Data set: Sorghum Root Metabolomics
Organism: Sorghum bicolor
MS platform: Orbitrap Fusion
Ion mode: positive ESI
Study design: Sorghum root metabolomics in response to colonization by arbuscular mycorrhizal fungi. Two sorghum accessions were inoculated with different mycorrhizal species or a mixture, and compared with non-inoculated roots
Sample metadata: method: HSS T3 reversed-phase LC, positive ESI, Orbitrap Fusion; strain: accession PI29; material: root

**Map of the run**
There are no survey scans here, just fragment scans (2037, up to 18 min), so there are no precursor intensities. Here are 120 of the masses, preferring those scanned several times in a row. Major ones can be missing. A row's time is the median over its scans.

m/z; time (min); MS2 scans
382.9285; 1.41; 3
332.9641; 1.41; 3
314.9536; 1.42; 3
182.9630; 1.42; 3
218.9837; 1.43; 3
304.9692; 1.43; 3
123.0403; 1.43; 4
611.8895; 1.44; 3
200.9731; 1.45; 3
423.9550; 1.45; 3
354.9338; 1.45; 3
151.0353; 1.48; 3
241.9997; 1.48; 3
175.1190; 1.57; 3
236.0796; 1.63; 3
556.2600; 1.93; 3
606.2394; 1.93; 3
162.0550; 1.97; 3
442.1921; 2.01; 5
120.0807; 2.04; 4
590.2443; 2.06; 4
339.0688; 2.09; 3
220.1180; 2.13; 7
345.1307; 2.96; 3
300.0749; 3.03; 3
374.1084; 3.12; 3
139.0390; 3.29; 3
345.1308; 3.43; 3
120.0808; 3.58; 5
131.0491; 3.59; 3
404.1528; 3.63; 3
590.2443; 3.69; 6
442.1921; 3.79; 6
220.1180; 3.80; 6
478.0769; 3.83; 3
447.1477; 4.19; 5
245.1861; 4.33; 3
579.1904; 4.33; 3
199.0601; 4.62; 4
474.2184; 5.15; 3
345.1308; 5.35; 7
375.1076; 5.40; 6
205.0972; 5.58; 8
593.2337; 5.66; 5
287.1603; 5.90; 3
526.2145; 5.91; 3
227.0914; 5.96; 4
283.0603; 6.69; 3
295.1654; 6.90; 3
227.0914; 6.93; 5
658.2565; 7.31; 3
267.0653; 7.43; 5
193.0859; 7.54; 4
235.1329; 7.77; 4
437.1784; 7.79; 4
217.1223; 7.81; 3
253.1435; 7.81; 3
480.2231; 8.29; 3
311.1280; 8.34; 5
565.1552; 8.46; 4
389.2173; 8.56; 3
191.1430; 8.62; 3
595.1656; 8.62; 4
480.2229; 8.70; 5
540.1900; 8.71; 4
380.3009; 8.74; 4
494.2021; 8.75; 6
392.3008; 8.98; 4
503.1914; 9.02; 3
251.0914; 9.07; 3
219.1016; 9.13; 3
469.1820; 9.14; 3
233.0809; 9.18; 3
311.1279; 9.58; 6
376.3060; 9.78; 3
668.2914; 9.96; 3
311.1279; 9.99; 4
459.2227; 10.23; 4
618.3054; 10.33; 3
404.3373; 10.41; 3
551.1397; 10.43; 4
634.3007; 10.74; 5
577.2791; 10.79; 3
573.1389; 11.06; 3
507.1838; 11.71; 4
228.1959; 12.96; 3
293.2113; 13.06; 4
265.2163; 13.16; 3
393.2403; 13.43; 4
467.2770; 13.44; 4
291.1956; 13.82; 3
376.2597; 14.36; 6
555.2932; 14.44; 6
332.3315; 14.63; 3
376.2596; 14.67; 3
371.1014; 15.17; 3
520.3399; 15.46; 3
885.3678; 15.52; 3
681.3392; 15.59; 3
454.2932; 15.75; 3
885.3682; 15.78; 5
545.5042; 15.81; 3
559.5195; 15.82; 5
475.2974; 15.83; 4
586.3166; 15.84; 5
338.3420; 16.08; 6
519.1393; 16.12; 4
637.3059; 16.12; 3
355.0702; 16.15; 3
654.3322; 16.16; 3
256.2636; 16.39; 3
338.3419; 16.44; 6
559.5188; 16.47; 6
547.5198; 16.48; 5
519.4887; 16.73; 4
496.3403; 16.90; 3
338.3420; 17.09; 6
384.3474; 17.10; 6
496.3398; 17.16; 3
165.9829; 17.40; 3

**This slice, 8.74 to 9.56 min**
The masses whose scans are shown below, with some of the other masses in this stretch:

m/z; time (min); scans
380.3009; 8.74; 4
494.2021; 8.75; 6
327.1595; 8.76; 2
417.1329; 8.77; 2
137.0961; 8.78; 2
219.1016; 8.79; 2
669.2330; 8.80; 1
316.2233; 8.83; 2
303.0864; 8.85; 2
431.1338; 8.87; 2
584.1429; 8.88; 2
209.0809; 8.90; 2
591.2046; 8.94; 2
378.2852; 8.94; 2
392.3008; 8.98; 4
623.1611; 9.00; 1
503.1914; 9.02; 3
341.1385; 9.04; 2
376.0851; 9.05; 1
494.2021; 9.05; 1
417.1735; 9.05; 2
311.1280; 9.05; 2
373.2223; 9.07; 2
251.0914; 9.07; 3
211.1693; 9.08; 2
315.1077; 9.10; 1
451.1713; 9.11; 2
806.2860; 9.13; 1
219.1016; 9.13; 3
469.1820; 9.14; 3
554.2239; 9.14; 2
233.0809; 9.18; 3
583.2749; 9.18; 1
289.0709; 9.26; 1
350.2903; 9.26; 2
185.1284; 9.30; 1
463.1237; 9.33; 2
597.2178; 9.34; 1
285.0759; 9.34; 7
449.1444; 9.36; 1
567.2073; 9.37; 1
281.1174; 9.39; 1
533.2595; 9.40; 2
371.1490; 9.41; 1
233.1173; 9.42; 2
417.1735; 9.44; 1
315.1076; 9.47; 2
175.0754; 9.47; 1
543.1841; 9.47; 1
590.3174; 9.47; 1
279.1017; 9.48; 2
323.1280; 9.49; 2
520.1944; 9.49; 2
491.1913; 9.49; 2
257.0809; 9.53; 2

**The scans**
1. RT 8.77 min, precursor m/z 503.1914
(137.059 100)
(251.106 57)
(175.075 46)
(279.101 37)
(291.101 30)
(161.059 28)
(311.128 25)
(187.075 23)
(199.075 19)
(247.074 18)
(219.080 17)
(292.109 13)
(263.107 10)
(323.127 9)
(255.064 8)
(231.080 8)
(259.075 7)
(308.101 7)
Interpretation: Ion formula C26H31O10+; adduct and structure open.
Peak formulas, by exact mass: 137.059 = C8H9O2+; 161.059 = C10H9O2+; 175.075 = C11H11O2+; 187.075 = C12H11O2+; 199.075 = C13H11O2+; 219.080 = C16H11O+; 231.080 = C17H11O+; 247.074 = C17H11O2+; 251.106 = C17H15O2+; 255.064 = C15H11O4+; 259.075 = C18H11O2+; 291.101 = C19H15O3+; 292.109 = C19H16O3+•; 323.127 = C20H19O4+ (loss of C6H12O6)

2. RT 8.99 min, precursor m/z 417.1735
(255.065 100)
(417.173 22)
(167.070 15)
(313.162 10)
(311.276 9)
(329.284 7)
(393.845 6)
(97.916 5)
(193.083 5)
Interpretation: Ion formula C17H30NaO10+; adduct and structure open. A better scan would help confirm this. Some main peaks are unassigned, so the spectrum may be mixed.

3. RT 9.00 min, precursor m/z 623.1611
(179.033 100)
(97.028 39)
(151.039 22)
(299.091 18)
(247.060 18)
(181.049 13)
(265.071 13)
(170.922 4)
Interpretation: Ion formula C28H31O16+; adduct and structure open. Likely class: Tannins.
Peak formulas, by exact mass: 97.028 = C5H5O2+; 151.039 = C8H7O3+; 179.033 = C9H7O4+; 181.049 = C9H9O4+; 247.060 = C13H11O5+

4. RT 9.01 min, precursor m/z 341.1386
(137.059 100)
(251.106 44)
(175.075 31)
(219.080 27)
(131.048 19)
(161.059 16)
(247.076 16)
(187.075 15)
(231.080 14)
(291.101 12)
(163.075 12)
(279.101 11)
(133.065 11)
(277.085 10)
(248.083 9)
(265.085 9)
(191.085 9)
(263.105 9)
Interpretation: Ion formula C20H21O5+; adduct and structure open.
Possible structures for C20H22O6 [M+H-H2O]+ (probability): Dehydrodiconiferyl alcohol, COc1cc(C2Oc3c(OC)cc(C=CCO)cc3C2CO)ccc1O (0.09); COc1cc(C2Oc3cc(C=CCO)cc(OC)c3C2CO)ccc1O (0.03); none of these (0.88)
Peak formulas, by exact mass: 131.048 = C9H7O+; 133.065 = C9H9O+; 137.059 = C8H9O2+; 161.059 = C10H9O2+ (loss of C10H12O3); 163.075 = C10H11O2+ (loss of C10H10O3); 175.075 = C11H11O2+ (loss of C9H10O3); 187.075 = C12H11O2+ (loss of C8H10O3); 191.085 = C15H11+ (loss of C5H10O5); 219.080 = C16H11O+ (loss of C4H10O4); 231.080 = C17H11O+; 251.106 = C17H15O2+ (loss of C3H6O3); 263.105 = C18H15O2+ (loss of C2H6O3); 265.085 = C17H13O3+ (loss of C3H8O2); 277.085 = C18H13O3+; 291.101 = C19H15O3+

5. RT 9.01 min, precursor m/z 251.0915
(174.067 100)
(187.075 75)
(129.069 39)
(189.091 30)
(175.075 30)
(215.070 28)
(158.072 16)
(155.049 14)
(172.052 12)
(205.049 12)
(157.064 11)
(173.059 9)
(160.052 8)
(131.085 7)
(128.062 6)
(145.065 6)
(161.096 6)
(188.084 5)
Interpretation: Likely formula C13H14O5 ([M+H]+, ion C13H15O5+).
Peak formulas, by exact mass: 129.069 = C10H9+ (loss of C3H6O5); 131.085 = C10H11+ (loss of C3H4O5); 145.065 = C10H9O+ (loss of C3H6O4); 155.049 = C11H7O+; 157.064 = C11H9O+ (loss of C2H6O4); 158.072 = C11H10O+•; 161.096 = C11H13O+ (loss of C2H2O4); 172.052 = C11H8O2+•; 173.059 = C11H9O2+ (loss of C2H6O3); 174.067 = C11H10O2+•; 175.075 = C11H11O2+ (loss of C2H4O3); 187.075 = C12H11O2+ (loss of CH2O2 + H2O); 189.091 = C12H13O2+ (loss of CH2O3); 205.049 = C11H9O4+ (loss of C2H6O); 215.070 = C13H11O3+ (loss of 2 H2O)

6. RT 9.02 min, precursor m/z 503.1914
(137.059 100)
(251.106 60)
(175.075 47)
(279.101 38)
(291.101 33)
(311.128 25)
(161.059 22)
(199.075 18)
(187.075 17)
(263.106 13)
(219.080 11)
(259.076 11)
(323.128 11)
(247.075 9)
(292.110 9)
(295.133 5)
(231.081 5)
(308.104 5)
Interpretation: Ion formula C26H31O10+; adduct and structure open.
Peak formulas, by exact mass: 137.059 = C8H9O2+; 161.059 = C10H9O2+; 175.075 = C11H11O2+; 187.075 = C12H11O2+; 199.075 = C13H11O2+; 219.080 = C16H11O+; 247.075 = C17H11O2+; 251.106 = C17H15O2+; 263.106 = C18H15O2+; 279.101 = C18H15O3+; 291.101 = C19H15O3+; 295.133 = C19H19O3+

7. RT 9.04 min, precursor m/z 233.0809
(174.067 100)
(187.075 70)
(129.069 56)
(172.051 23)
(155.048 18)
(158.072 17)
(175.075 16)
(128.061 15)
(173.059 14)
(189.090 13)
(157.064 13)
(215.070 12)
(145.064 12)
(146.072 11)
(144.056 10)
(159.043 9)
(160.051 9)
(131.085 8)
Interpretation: Ion formula C13H13O4+; adduct and structure open.
Peak formulas, by exact mass: 128.061 = C10H8+•; 129.069 = C10H9+ (loss of C3H4O4); 131.085 = C10H11+ (loss of C3H2O4); 144.056 = C10H8O+•; 145.064 = C10H9O+ (loss of C3H4O3); 146.072 = C10H10O+•; 155.048 = C11H7O+ (loss of C2H6O3); 157.064 = C11H9O+ (loss of C2H4O3); 158.072 = C11H10O+•; 159.043 = C10H7O2+ (loss of C3H6O2); 172.051 = C11H8O2+•; 173.059 = C11H9O2+ (loss of C2H4O2); 174.067 = C11H10O2+•; 175.075 = C11H11O2+ (loss of C2H2O2); 187.075 = C12H11O2+ (loss of CH2O2); 189.090 = C12H13O2+ (loss of CO2); 215.070 = C13H11O3+ (loss of H2O)

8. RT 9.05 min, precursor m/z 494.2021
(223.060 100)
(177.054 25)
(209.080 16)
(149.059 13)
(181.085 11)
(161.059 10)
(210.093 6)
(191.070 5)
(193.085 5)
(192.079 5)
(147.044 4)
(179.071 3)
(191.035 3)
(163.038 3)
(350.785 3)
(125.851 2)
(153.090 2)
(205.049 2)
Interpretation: Likely formula C24H28O10 ([M+NH4]+, ion C24H32NO10+).
Possible structures for C24H28O10 [M+NH4]+ (probability): COc1cc(C(=O)C(COC(C)=O)Oc2c(OC)cc(C)cc2OC)cc(OC)c1OC(C)=O (0.08); COc1cc(C(OC(C)=O)C(C)Oc2c(OC)cc(C=CC(=O)O)cc2OC)cc(OC)c1O (in silico) (0.04); none of these (0.88)
Peak formulas, by exact mass: 149.059 = C9H9O2+; 161.059 = C10H9O2+; 177.054 = C10H9O3+; 181.085 = C10H13O3+; 191.070 = C11H11O3+; 193.085 = C11H13O3+; 209.080 = C11H13O4+; 223.060 = C11H11O5+

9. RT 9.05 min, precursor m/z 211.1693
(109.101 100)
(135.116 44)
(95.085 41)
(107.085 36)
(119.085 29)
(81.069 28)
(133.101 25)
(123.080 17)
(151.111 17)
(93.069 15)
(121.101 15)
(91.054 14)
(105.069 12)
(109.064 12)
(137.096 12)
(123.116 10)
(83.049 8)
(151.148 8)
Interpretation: Ion formula C13H23O2+; adduct and structure open.
Peak formulas, by exact mass: 81.069 = C6H9+ (loss of C7H14O2); 83.049 = C5H7O+ (loss of C8H16O); 91.054 = C7H7+; 93.069 = C7H9+ (loss of C6H14O2); 95.085 = C7H11+ (loss of C6H12O2); 105.069 = C8H9+; 107.085 = C8H11+ (loss of C5H12O2); 109.064 = C7H9O+ (loss of C6H14O); 109.101 = C8H13+ (loss of C5H10O2); 121.101 = C9H13+ (loss of C4H10O2); 123.080 = C8H11O+ (loss of C5H12O); 123.116 = C9H15+ (loss of C4H8O2); 133.101 = C10H13+; 135.116 = C10H15+ (loss of C3H8O2); 137.096 = C9H13O+ (loss of C4H10O); 151.111 = C10H15O+ (loss of C3H8O); 151.148 = C11H19+ (loss of C2H4O2)

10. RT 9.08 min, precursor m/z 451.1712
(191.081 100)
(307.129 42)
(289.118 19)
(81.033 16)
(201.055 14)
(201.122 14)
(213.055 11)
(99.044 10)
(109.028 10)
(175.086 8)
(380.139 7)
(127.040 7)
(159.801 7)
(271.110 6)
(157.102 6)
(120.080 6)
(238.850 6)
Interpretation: Best ion formula, uncertain: C21H27N2O9+. Another ion of the same compound would help confirm this.
Peak formulas, by exact mass: 81.033 = C5H5O+; 99.044 = C5H7O2+; 109.028 = C6H5O2+; 120.080 = C8H10N+; 175.086 = C10H11N2O+; 191.081 = C10H11N2O2+; 201.055 = C12H9O3+; 201.122 = C9H17N2O3+; 213.055 = C13H9O3+; 271.110 = C20H15O+; 289.118 = C15H17N2O4+ (loss of C6H10O5)

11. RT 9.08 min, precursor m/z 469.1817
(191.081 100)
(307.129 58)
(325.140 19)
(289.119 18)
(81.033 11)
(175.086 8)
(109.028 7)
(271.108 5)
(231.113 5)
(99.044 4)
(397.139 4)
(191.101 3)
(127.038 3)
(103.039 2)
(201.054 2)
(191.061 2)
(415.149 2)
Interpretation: Best ion formula, uncertain: C21H29N2O10+.
Peak formulas, by exact mass: 81.033 = C5H5O+; 109.028 = C6H5O2+; 175.086 = C10H11N2O+; 191.081 = C10H11N2O2+; 231.113 = C13H15N2O2+

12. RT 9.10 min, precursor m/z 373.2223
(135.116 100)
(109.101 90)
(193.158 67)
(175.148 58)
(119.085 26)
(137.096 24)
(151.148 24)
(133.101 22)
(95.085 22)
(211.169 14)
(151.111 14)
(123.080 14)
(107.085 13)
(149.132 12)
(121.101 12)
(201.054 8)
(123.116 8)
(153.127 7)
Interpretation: Likely formula C19H32O7 ([M+H]+, ion C19H33O7+).
Possible structures for C19H32O7 [M+H]+ (probability): CC1=CC(=O)CC(C)(C)C1CCC(C)OC1OC(CO)C(O)C(O)C1O (0.12); none of these (0.88)
Peak formulas, by exact mass: 95.085 = C7H11+; 107.085 = C8H11+; 109.101 = C8H13+; 119.085 = C9H11+; 121.101 = C9H13+; 123.080 = C8H11O+; 123.116 = C9H15+; 133.101 = C10H13+; 135.116 = C10H15+; 137.096 = C9H13O+; 149.132 = C11H17+; 151.111 = C10H15O+; 151.148 = C11H19+; 153.127 = C10H17O+; 175.148 = C13H19+ (loss of C6H14O7); 193.158 = C13H21O+ (loss of C6H12O6); 201.054 = C12H9O3+; 211.169 = C13H23O2+ (loss of C6H10O5)

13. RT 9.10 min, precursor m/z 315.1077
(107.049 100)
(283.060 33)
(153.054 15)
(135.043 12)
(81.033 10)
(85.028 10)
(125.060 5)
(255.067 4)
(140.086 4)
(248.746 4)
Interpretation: Likely formula C14H18O8 ([M+H]+, ion C14H19O8+).
Peak formulas, by exact mass: 81.033 = C5H5O+; 85.028 = C4H5O2+; 107.049 = C7H7O+; 125.060 = C7H9O2+ (loss of C7H10O6); 135.043 = C8H7O2+ (loss of C6H12O6); 153.054 = C8H9O3+ (loss of C6H10O5)

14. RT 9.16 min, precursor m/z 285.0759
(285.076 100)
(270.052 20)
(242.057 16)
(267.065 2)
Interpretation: Tentatively Acacetin, COc1ccc(-c2cc(=O)c3c(O)cc(O)cc3o2)cc1 or a related isomer (C16H12O5, [M+H]+).
Possible structures for C16H12O5 [M+H]+ (probability): Acacetin, COc1ccc(-c2cc(=O)c3c(O)cc(O)cc3o2)cc1 (0.21); Genkwanin, COc1cc(O)c2c(=O)cc(-c3ccc(O)cc3)oc2c1 (0.08); none of these (0.71)
Peak formulas, by exact mass: 242.057 = C14H10O4+•; 267.065 = C16H11O4+ (loss of H2O); 270.052 = C15H10O5+•; 285.076 = C16H13O5+ (precursor)

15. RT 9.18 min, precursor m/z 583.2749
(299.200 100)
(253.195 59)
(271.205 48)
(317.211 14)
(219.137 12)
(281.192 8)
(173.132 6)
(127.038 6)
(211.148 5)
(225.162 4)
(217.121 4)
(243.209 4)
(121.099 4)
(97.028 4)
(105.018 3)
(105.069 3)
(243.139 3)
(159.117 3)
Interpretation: Ion formula C29H43O12+; adduct and structure open.
Peak formulas, by exact mass: 127.038 = C6H7O3+; 173.132 = C13H17+; 219.137 = C14H19O2+; 253.195 = C19H25+; 271.205 = C19H27O+; 299.200 = C20H27O2+; 317.211 = C20H29O3+

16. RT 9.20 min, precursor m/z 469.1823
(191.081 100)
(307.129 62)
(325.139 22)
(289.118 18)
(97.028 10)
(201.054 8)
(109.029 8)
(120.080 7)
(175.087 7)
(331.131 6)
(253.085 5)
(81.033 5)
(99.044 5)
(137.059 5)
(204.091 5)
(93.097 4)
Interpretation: Best ion formula, uncertain: C21H29N2O10+.

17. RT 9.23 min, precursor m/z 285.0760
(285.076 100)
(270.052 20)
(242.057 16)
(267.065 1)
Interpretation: Ion formula C16H13O5+; adduct and structure open.

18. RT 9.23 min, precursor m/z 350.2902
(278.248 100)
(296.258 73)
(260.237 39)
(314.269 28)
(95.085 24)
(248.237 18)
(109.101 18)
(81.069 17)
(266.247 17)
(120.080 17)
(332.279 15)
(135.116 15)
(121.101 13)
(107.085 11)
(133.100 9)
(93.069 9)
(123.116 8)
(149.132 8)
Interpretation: Likely formula C18H39NO5 ([M+H]+, ion C18H40NO5+).
Peak formulas, by exact mass: 81.069 = C6H9+; 93.069 = C7H9+; 95.085 = C7H11+; 107.085 = C8H11+; 109.101 = C8H13+; 120.080 = C8H10N+; 121.101 = C9H13+; 123.116 = C9H15+; 133.100 = C10H13+; 135.116 = C10H15+; 149.132 = C11H17+; 248.237 = C17H30N+; 260.237 = C18H30N+; 266.247 = C17H32NO+; 278.248 = C18H32NO+; 296.258 = C18H34NO2+ (loss of 3 H2O); 314.269 = C18H36NO3+ (loss of 2 H2O)

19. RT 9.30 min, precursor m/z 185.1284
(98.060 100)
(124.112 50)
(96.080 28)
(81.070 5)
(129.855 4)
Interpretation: Ion formula C9H17N2O2+; adduct and structure open.
Peak formulas, by exact mass: 81.070 = C6H9+ (loss of C3H8N2O2); 96.080 = C6H10N+ (loss of C3H7NO2); 98.060 = C5H8NO+ (loss of C4H9NO); 124.112 = C8H14N+ (loss of CH3NO2)

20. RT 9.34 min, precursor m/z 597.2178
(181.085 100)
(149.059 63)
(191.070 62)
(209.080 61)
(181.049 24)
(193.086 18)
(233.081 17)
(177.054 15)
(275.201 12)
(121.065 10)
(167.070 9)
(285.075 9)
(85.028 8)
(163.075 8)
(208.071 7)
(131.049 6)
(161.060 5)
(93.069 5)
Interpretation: Ion formula C28H37O14+; adduct and structure open.
Peak formulas, by exact mass: 85.028 = C4H5O2+; 93.069 = C7H9+; 121.065 = C8H9O+; 131.049 = C9H7O+; 149.059 = C9H9O2+; 163.075 = C10H11O2+; 167.070 = C9H11O3+; 177.054 = C10H9O3+; 181.049 = C9H9O4+; 181.085 = C10H13O3+; 191.070 = C11H11O3+; 193.086 = C11H13O3+; 209.080 = C11H13O4+; 233.081 = C13H13O4+; 285.075 = C16H13O5+

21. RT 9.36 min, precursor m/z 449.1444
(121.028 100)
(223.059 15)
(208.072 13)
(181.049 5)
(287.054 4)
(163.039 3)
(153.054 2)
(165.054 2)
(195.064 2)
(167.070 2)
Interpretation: Likely formula C22H24O10 ([M+H]+, ion C22H25O10+).
Peak formulas, by exact mass: 121.028 = C7H5O2+; 181.049 = C9H9O4+; 208.072 = C11H12O4+•; 223.059 = C11H11O5+; 287.054 = C15H11O6+ (loss of C7H14O4)

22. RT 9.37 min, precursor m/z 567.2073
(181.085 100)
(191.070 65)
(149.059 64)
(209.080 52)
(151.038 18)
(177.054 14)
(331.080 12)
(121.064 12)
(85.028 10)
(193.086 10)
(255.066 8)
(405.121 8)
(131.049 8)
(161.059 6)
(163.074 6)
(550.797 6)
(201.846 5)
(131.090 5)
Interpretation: Ion formula C27H35O13+; adduct and structure open.
Peak formulas, by exact mass: 85.028 = C4H5O2+; 121.064 = C8H9O+; 131.049 = C9H7O+; 149.059 = C9H9O2+; 151.038 = C8H7O3+; 161.059 = C10H9O2+; 163.074 = C10H11O2+; 177.054 = C10H9O3+; 181.085 = C10H13O3+; 191.070 = C11H11O3+; 193.086 = C11H13O3+; 209.080 = C11H13O4+; 331.080 = C17H15O7+

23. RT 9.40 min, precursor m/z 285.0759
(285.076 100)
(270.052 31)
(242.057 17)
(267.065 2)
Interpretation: Ion formula C16H13O5+; adduct and structure open.

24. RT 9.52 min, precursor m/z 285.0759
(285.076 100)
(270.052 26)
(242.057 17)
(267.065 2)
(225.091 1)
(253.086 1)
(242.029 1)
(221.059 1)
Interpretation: Ion formula C16H13O5+; adduct and structure open.

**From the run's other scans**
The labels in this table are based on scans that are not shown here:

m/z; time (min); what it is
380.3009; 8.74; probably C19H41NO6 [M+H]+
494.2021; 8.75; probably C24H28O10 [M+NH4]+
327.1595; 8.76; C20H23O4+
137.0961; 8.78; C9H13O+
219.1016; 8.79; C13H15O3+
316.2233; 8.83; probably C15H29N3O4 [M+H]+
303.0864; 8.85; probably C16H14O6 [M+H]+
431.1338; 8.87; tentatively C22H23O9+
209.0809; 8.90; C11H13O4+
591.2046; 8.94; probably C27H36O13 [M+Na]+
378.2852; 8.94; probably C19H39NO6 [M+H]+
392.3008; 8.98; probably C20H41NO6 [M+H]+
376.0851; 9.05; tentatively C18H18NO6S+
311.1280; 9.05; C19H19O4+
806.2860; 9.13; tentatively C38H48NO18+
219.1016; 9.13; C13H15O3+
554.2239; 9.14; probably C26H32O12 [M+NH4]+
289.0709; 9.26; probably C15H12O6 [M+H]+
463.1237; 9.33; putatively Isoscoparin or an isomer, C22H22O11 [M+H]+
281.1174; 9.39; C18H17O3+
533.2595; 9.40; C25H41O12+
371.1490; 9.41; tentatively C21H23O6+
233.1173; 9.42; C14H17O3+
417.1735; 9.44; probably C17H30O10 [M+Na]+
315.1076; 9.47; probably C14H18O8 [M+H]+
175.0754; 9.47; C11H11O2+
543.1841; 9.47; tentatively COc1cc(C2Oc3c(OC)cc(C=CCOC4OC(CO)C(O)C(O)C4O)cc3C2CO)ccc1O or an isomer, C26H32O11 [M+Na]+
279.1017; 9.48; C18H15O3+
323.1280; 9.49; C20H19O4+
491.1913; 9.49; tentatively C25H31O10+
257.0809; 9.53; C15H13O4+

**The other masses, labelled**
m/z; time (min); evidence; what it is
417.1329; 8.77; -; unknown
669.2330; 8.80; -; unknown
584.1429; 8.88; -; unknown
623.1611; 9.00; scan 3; C28H31O16+
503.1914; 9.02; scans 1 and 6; C26H31O10+
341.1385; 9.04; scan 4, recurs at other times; C20H21O5+ (perhaps background, or a peak's tail)
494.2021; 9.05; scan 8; probably C24H28O10 [M+NH4]+
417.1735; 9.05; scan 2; probably C17H30NaO10+ (the spectrum may be mixed)
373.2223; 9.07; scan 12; probably C19H32O7 [M+H]+
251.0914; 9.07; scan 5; probably C13H14O5 [M+H]+
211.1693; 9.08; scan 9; C13H23O2+
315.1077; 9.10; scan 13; probably C14H18O8 [M+H]+
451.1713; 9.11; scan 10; tentatively C21H27N2O9+
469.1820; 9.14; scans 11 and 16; tentatively C21H29N2O10+
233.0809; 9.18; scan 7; C13H13O4+
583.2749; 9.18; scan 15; C29H43O12+
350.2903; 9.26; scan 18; probably C18H39NO5 [M+H]+
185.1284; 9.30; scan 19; C9H17N2O2+
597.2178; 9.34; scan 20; C28H37O14+
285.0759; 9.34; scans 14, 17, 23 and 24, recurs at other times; tentatively Acacetin or an isomer, C16H12O5 [M+H]+ (perhaps background, or a peak's tail)
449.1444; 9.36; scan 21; probably C22H24O10 [M+H]+
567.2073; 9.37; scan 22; C27H35O13+
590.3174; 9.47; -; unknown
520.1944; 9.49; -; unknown